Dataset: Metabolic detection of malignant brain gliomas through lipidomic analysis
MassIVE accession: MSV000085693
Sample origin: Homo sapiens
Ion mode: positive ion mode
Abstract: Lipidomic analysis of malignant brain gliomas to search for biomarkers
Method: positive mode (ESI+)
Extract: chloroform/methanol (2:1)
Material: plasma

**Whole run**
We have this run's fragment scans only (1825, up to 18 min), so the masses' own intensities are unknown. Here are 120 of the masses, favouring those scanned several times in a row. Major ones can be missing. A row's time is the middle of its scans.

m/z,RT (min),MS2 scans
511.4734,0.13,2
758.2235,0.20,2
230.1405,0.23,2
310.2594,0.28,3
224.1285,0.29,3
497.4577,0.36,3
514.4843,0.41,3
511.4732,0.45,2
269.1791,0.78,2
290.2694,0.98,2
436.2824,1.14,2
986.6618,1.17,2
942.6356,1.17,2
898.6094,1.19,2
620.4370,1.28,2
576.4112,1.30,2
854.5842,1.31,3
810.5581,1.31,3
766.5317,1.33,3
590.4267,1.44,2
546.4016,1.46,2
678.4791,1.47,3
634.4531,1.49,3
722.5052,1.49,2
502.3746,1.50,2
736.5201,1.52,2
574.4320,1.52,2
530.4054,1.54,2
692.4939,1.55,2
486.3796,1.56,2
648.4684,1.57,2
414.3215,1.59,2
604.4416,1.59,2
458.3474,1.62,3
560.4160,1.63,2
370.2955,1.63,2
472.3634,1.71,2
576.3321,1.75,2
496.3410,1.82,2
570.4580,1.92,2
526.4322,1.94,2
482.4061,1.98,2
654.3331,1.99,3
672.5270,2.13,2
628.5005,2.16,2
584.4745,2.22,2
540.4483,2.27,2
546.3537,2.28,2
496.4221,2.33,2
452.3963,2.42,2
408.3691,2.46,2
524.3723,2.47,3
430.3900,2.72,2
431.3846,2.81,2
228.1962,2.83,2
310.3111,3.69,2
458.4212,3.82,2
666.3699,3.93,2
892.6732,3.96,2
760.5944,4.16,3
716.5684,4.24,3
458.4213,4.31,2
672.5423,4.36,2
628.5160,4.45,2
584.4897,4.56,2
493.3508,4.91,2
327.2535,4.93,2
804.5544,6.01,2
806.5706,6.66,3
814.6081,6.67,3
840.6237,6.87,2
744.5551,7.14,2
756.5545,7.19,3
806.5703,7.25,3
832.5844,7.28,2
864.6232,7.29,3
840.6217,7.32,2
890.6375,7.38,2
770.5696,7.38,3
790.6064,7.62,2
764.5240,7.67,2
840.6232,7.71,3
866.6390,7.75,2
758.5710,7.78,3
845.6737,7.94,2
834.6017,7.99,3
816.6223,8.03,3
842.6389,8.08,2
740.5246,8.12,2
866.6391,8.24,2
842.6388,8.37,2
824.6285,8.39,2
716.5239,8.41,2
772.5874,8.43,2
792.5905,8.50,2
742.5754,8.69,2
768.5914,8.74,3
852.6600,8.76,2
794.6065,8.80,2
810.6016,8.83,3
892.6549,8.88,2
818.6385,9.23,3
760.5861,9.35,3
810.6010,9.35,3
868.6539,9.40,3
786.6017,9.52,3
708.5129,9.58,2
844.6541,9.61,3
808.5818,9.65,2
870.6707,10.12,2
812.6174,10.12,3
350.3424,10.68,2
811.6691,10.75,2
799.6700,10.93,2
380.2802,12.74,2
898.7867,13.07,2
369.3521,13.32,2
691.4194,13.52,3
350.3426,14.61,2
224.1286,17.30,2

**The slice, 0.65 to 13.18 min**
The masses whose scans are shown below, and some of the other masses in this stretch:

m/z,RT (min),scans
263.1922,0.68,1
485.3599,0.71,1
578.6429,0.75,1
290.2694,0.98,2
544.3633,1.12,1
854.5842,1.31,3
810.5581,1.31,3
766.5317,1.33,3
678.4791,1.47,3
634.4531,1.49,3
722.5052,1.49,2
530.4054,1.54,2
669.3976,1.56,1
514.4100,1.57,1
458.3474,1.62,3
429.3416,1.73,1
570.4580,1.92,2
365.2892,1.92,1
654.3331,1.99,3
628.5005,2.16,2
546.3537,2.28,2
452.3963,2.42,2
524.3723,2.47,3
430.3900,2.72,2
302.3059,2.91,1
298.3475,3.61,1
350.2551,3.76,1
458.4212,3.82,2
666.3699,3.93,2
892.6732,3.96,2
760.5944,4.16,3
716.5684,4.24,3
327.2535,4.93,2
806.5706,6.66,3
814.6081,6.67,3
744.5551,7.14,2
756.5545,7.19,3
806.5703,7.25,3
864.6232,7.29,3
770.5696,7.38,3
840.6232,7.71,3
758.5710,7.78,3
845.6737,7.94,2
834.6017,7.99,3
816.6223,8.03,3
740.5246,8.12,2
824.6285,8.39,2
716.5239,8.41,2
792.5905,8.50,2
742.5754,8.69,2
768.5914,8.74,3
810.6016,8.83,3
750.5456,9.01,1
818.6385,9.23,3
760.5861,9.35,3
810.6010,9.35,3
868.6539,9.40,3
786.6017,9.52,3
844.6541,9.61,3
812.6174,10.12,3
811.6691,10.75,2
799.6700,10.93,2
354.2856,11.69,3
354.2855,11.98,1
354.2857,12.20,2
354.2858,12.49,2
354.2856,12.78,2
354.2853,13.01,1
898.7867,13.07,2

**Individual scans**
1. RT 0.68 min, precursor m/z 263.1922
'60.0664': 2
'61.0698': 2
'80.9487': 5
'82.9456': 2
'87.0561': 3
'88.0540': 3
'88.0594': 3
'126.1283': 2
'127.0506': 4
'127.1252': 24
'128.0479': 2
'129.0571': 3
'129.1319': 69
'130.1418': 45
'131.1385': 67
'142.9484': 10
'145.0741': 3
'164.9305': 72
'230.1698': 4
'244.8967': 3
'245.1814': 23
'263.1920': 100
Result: Mass differences fit H2O to 245.1814. Formula: undetermined. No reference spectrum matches.

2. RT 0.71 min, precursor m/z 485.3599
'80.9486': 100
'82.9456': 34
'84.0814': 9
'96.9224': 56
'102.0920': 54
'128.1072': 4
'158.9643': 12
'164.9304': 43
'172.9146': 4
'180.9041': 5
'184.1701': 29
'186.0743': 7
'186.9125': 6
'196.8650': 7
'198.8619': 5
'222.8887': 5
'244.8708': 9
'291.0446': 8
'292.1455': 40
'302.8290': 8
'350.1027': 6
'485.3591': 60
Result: Ion formula C26H49N2O6+; adduct and structure open. A better scan would help confirm this. Some main peaks are unassigned, so the spectrum may be mixed.

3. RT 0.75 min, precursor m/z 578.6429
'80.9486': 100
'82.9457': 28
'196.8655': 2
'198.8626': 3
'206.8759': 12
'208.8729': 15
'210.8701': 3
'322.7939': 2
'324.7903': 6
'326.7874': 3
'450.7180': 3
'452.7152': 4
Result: Likely inorganic or metal-containing ion. Confidence 0.80.

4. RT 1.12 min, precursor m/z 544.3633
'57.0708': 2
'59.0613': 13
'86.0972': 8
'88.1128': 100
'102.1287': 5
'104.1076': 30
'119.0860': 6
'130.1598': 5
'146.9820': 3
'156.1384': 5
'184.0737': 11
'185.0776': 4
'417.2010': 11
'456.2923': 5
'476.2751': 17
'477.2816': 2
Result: Low-mass fragments fit 119.0860 C9H11+, 104.1076 C5H14NO+, 88.1128 C5H14N+, 86.0972 C5H12N+. Possible markers: 104.1076 (choline). Formula candidates: C32H50NO6+ 0.45. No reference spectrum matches.

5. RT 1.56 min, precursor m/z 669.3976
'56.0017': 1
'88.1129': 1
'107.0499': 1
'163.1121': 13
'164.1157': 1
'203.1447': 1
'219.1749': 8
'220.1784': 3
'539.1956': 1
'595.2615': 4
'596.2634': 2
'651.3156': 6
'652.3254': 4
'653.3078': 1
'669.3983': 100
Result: Likely formula C34H62O10 ([M+K]+, ion C34H62KO10+). This ion alone may not settle the call. Confidence 0.89.
Peak assignments: m/z 669.3983 C34H62KO10+ precursor; m/z 219.1749 C15H23O+; m/z 203.1447 C14H19O+; m/z 163.1121 C11H15O+; m/z 107.0499 C7H7O+

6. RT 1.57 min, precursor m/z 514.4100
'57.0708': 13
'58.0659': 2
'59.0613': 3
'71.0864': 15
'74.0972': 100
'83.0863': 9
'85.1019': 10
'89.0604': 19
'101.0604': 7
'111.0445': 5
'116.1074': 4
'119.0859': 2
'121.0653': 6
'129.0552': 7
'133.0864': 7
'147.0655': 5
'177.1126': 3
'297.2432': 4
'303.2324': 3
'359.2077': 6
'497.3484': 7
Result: Tentative composition C29H56NO6+. Possibly formed in the source. Confidence 0.75.
Peak assignments: m/z 297.2432 C18H33O3+; m/z 147.0655 C6H11O4+; m/z 129.0552 C6H9O3+; m/z 121.0653 C8H9O+; m/z 111.0445 C6H7O2+; m/z 101.0604 C5H9O2+; m/z 85.1019 C6H13+; m/z 83.0863 C6H11+; m/z 74.0972 C4H12N+; m/z 71.0864 C5H11+; m/z 57.0708 C4H9+

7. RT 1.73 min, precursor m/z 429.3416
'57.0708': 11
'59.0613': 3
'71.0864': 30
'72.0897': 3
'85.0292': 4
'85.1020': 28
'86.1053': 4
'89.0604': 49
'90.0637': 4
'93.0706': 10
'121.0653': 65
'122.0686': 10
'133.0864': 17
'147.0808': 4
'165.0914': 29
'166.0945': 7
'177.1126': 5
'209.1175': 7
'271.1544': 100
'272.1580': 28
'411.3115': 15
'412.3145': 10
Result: Tentative composition C24H46NO5+. What was isolated is the M+1 isotope of that ion. Confidence 0.71.

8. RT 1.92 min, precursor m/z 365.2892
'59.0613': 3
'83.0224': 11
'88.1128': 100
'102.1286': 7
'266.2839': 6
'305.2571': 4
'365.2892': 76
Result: Low-mass fragments fit 102.1286 C6H16N+, 88.1128 C5H14N+. Formula: undetermined. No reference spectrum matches.

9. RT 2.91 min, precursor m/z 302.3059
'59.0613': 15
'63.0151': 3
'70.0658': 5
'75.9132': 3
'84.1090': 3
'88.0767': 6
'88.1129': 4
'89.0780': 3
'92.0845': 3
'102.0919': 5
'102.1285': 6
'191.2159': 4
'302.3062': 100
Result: Ion formula C18H40NO2+; adduct and structure open.

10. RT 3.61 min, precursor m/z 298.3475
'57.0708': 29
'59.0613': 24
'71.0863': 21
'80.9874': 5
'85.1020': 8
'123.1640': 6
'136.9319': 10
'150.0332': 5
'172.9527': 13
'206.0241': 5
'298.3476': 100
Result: Ion formula C20H44N+; adduct and structure open.

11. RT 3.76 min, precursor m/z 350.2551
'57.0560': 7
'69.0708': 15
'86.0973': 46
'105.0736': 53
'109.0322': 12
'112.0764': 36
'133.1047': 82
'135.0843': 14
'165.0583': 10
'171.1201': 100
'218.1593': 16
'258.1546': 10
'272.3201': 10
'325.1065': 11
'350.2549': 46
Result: Low-mass fragments fit 112.0764 C6H10NO+, 86.0973 C5H12N+, 69.0708 C5H9+. Possible markers: 86.0973 (leucine or isoleucine immonium). Formula: undetermined. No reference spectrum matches.

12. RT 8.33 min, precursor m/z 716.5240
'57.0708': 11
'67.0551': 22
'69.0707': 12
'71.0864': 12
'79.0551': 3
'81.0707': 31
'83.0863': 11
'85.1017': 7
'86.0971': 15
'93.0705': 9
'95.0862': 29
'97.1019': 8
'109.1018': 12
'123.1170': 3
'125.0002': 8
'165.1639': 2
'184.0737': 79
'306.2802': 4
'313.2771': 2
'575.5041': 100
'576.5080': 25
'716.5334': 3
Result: Ion formula C39H75NO8P+; adduct and structure open. Confidence 1.00.
Peak assignments: m/z 716.5334 C39H75NO8P+ precursor; m/z 184.0737 C5H15NO4P+; m/z 125.0002 C2H6O4P+; m/z 109.1018 C8H13+; m/z 97.1019 C7H13+; m/z 95.0862 C7H11+; m/z 93.0705 C7H9+; m/z 86.0971 C5H12N+; m/z 85.1017 C6H13+; m/z 83.0863 C6H11+; m/z 81.0707 C6H9+; m/z 71.0864 C5H11+; m/z 69.0707 C5H9+; m/z 67.0551 C5H7+; m/z 57.0708 C4H9+

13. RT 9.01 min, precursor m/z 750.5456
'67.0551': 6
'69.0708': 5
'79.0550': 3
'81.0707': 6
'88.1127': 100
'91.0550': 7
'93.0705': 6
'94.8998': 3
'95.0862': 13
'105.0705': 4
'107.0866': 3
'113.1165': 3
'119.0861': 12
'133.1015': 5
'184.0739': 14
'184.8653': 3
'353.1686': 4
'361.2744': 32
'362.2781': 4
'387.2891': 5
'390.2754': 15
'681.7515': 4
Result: Tentative composition C43H77NO7P+. Confidence 0.78.
Peak assignments: m/z 361.2744 C23H37O3+; m/z 184.0739 C5H15NO4P+; m/z 133.1015 C10H13+; m/z 119.0861 C9H11+; m/z 105.0705 C8H9+; m/z 95.0862 C7H11+; m/z 93.0705 C7H9+; m/z 91.0550 C7H7+; m/z 88.1127 C5H14N+; m/z 81.0707 C6H9+; m/z 69.0708 C5H9+; m/z 67.0551 C5H7+

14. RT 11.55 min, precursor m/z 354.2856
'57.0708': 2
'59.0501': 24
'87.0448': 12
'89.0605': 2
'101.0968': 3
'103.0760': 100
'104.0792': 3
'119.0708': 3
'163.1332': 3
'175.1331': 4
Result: Likely formula C17H36O6 ([M+NH4]+, ion C17H40NO6+). Confidence 0.95.
Peak assignments: m/z 175.1331 C9H19O3+; m/z 103.0760 C5H11O2+; m/z 87.0448 C4H7O2+; m/z 59.0501 C3H7O+
Structure candidates for C17H36O6 [M+NH4]+, most likely first: CCCCOCCOCCOCOCCOCCOCCCC, p=42%; none of these, p=58%

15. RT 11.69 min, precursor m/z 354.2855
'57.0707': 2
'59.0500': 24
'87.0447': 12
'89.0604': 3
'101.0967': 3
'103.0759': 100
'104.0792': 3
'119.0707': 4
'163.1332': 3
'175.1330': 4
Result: Likely formula C17H36O6 ([M+NH4]+, ion C17H40NO6+). Confidence 0.95.
Peak assignments: m/z 119.0707 C5H11O3+; m/z 103.0759 C5H11O2+; m/z 87.0447 C4H7O2+; m/z 59.0500 C3H7O+
Structure candidates for C17H36O6 [M+NH4]+, most likely first: CCCCOCCOCCOCOCCOCCOCCCC, p=42%; none of these, p=58%

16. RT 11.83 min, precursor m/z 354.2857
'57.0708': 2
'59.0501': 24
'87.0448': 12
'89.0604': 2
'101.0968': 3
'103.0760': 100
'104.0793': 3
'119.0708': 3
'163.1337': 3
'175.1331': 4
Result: Likely formula C17H36O6 ([M+NH4]+, ion C17H40NO6+). Confidence 0.95. Class: Organooxygen compounds.
Peak assignments: m/z 103.0760 C5H11O2+; m/z 87.0448 C4H7O2+; m/z 59.0501 C3H7O+
Structure candidates for C17H36O6 [M+NH4]+, most likely first: CCCCOCCOCCOCOCCOCCOCCCC, p=42%; none of these, p=58%

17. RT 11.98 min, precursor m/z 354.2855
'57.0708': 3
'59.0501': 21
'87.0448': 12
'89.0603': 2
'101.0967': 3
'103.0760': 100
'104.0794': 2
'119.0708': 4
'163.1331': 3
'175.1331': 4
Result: Likely formula C17H36O6 ([M+NH4]+, ion C17H40NO6+). Confidence 0.95. Class: Organooxygen compounds.
Peak assignments: m/z 103.0760 C5H11O2+; m/z 87.0448 C4H7O2+; m/z 59.0501 C3H7O+
Structure candidates for C17H36O6 [M+NH4]+, most likely first: CCCCOCCOCCOCOCCOCCOCCCC, p=42%; none of these, p=58%

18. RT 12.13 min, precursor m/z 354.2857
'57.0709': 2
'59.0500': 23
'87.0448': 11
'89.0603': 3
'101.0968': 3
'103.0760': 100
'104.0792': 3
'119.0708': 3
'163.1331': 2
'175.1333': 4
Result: Likely formula C17H36O6 ([M+NH4]+, ion C17H40NO6+). Confidence 0.95. Class: Organooxygen compounds.
Peak assignments: m/z 175.1333 C9H19O3+; m/z 103.0760 C5H11O2+; m/z 87.0448 C4H7O2+; m/z 59.0500 C3H7O+
Structure candidates for C17H36O6 [M+NH4]+, most likely first: CCCCOCCOCCOCOCCOCCOCCCC, p=42%; none of these, p=58%

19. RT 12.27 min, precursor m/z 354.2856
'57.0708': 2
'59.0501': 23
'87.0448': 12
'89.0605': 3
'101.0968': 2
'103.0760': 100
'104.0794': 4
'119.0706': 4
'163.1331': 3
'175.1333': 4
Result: Likely formula C17H36O6 ([M+NH4]+, ion C17H40NO6+). Confidence 0.95. Class: Organooxygen compounds.
Peak assignments: m/z 103.0760 C5H11O2+; m/z 87.0448 C4H7O2+; m/z 59.0501 C3H7O+
Structure candidates for C17H36O6 [M+NH4]+, most likely first: CCCCOCCOCCOCOCCOCCOCCCC, p=42%; none of these, p=58%

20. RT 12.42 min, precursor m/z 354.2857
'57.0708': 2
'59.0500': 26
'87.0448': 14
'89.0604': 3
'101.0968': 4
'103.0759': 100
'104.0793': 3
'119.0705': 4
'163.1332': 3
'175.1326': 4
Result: Likely formula C17H36O6 ([M+NH4]+, ion C17H40NO6+). Confidence 0.95.
Peak assignments: m/z 103.0759 C5H11O2+; m/z 87.0448 C4H7O2+; m/z 59.0500 C3H7O+
Structure candidates for C17H36O6 [M+NH4]+, most likely first: CCCCOCCOCCOCOCCOCCOCCCC, p=42%; none of these, p=58%

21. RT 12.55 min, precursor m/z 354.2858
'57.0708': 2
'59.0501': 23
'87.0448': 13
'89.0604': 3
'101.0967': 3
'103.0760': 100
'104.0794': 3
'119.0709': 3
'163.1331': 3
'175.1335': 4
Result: Likely formula C17H36O6 ([M+NH4]+, ion C17H40NO6+). Confidence 0.95.
Peak assignments: m/z 103.0760 C5H11O2+; m/z 87.0448 C4H7O2+; m/z 59.0501 C3H7O+
Structure candidates for C17H36O6 [M+NH4]+, most likely first: CCCCOCCOCCOCOCCOCCOCCCC, p=42%; none of these, p=58%

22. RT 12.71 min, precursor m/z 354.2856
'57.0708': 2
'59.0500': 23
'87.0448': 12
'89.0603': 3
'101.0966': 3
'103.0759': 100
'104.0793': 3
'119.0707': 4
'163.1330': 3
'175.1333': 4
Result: Likely formula C17H36O6 ([M+NH4]+, ion C17H40NO6+). Confidence 0.95.
Peak assignments: m/z 119.0707 C5H11O3+; m/z 103.0759 C5H11O2+; m/z 87.0448 C4H7O2+; m/z 59.0500 C3H7O+
Structure candidates for C17H36O6 [M+NH4]+, most likely first: CCCCOCCOCCOCOCCOCCOCCCC, p=42%; none of these, p=58%

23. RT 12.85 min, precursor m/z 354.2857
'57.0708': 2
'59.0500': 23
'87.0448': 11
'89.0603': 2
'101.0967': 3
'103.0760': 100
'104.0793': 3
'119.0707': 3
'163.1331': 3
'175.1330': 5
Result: Likely formula C17H36O6 ([M+NH4]+, ion C17H40NO6+). Confidence 0.95.
Peak assignments: m/z 175.1330 C9H19O3+; m/z 103.0760 C5H11O2+; m/z 87.0448 C4H7O2+; m/z 59.0500 C3H7O+
Structure candidates for C17H36O6 [M+NH4]+, most likely first: CCCCOCCOCCOCOCCOCCOCCCC, p=42%; none of these, p=58%

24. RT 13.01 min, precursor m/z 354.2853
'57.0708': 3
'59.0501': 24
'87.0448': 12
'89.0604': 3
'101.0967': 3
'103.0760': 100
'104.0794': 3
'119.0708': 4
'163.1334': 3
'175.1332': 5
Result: Likely formula C17H36O6 ([M+NH4]+, ion C17H40NO6+). Confidence 0.95. Class: Organooxygen compounds.
Peak assignments: m/z 175.1332 C9H19O3+; m/z 103.0760 C5H11O2+; m/z 87.0448 C4H7O2+; m/z 59.0501 C3H7O+
Structure candidates for C17H36O6 [M+NH4]+, most likely first: CCCCOCCOCCOCOCCOCCOCCCC, p=42%; none of these, p=58%

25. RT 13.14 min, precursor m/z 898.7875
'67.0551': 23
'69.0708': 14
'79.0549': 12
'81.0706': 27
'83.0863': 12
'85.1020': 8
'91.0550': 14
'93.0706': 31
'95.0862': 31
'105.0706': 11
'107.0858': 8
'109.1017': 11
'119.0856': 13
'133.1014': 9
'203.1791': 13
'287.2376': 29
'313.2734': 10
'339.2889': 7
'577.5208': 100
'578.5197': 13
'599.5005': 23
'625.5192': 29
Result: Likely formula C57H100O6 ([M+NH4]+, ion C57H104NO6+). Confidence 0.99.
Peak assignments: m/z 577.5208 C37H69O4+; m/z 287.2376 C20H31O+; m/z 133.1014 C10H13+; m/z 119.0856 C9H11+; m/z 109.1017 C8H13+; m/z 107.0858 C8H11+; m/z 105.0706 C8H9+; m/z 95.0862 C7H11+; m/z 93.0706 C7H9+; m/z 91.0550 C7H7+; m/z 85.1020 C6H13+; m/z 83.0863 C6H11+; m/z 81.0706 C6H9+; m/z 79.0549 C6H7+; m/z 69.0708 C5H9+; m/z 67.0551 C5H7+

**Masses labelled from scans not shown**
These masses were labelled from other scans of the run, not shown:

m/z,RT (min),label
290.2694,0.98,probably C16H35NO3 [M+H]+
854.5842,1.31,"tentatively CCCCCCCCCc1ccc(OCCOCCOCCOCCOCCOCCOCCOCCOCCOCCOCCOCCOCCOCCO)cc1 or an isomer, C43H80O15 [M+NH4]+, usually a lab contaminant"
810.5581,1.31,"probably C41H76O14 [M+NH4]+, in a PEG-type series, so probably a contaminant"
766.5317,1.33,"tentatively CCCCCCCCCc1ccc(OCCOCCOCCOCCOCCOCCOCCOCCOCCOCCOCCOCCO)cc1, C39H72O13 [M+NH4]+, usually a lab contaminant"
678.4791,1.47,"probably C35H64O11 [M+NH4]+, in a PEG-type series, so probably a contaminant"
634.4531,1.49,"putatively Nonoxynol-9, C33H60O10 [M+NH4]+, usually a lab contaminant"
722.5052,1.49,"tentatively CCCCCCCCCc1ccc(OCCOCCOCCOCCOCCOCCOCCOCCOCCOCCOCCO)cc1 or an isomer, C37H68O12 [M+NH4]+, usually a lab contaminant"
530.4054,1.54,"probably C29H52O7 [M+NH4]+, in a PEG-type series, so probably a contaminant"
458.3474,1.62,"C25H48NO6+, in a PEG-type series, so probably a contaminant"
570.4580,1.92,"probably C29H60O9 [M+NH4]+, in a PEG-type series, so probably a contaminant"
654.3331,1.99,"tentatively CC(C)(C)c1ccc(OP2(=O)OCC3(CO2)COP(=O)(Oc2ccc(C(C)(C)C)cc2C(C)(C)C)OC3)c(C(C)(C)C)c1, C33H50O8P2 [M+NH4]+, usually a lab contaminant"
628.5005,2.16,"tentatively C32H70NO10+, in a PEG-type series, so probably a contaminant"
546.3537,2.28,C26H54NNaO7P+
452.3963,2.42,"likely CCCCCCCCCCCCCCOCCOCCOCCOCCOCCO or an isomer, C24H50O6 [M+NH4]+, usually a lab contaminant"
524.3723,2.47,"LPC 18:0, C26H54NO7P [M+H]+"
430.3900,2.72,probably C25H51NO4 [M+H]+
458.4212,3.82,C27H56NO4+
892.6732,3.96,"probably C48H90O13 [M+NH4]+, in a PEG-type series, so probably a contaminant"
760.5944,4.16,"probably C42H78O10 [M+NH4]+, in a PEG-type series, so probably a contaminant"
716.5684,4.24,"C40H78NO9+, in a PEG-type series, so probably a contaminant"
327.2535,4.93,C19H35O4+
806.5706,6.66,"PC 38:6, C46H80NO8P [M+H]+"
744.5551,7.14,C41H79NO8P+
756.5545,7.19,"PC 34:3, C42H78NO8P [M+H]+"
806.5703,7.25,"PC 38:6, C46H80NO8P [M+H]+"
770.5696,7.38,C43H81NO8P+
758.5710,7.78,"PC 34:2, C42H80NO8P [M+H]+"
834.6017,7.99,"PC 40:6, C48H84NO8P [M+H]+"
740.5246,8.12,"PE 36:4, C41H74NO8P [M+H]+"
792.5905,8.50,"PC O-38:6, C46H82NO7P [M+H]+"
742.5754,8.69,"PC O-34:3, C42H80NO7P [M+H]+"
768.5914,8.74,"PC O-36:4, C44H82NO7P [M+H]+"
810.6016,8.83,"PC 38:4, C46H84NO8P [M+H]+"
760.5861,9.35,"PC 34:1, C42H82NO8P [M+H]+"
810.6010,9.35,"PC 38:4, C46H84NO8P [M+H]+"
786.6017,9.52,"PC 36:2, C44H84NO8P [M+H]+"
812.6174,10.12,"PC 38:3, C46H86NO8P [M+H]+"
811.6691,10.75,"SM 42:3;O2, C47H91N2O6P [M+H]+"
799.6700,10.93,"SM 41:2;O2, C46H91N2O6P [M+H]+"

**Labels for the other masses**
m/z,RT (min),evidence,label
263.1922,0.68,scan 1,unknown
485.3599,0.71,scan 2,probably C26H49N2O6+ (the spectrum may be mixed)
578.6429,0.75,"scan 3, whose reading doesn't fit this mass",unknown
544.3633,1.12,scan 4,unknown
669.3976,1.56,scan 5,probably C34H62O10 [M+K]+
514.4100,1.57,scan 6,tentatively C29H56NO6+
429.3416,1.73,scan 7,perhaps an isotope peak of C24H46NO5+
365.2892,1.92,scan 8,unknown
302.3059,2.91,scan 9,probably C18H40NO2+
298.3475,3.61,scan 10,probably C20H44N+
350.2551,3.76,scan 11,unknown
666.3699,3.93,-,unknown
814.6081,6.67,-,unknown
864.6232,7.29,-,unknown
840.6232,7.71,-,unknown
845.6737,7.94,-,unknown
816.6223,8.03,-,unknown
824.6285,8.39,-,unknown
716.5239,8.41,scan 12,C39H75NO8P+
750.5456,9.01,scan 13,tentatively C43H77NO7P+
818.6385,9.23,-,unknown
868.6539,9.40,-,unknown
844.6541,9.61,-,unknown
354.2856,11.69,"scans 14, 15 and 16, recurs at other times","probably C17H36O6 [M+NH4]+ (perhaps background, or a peak's tail)"
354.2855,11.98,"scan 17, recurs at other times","probably C17H36O6 [M+NH4]+ (perhaps background, or a peak's tail)"
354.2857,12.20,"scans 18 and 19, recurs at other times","probably C17H36O6 [M+NH4]+ (perhaps background, or a peak's tail)"
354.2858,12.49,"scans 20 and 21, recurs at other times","probably C17H36O6 [M+NH4]+ (perhaps background, or a peak's tail)"
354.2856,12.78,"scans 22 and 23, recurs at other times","probably C17H36O6 [M+NH4]+ (perhaps background, or a peak's tail)"
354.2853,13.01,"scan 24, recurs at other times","probably C17H36O6 [M+NH4]+ (perhaps background, or a peak's tail)"
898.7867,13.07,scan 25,probably C57H100O6 [M+NH4]+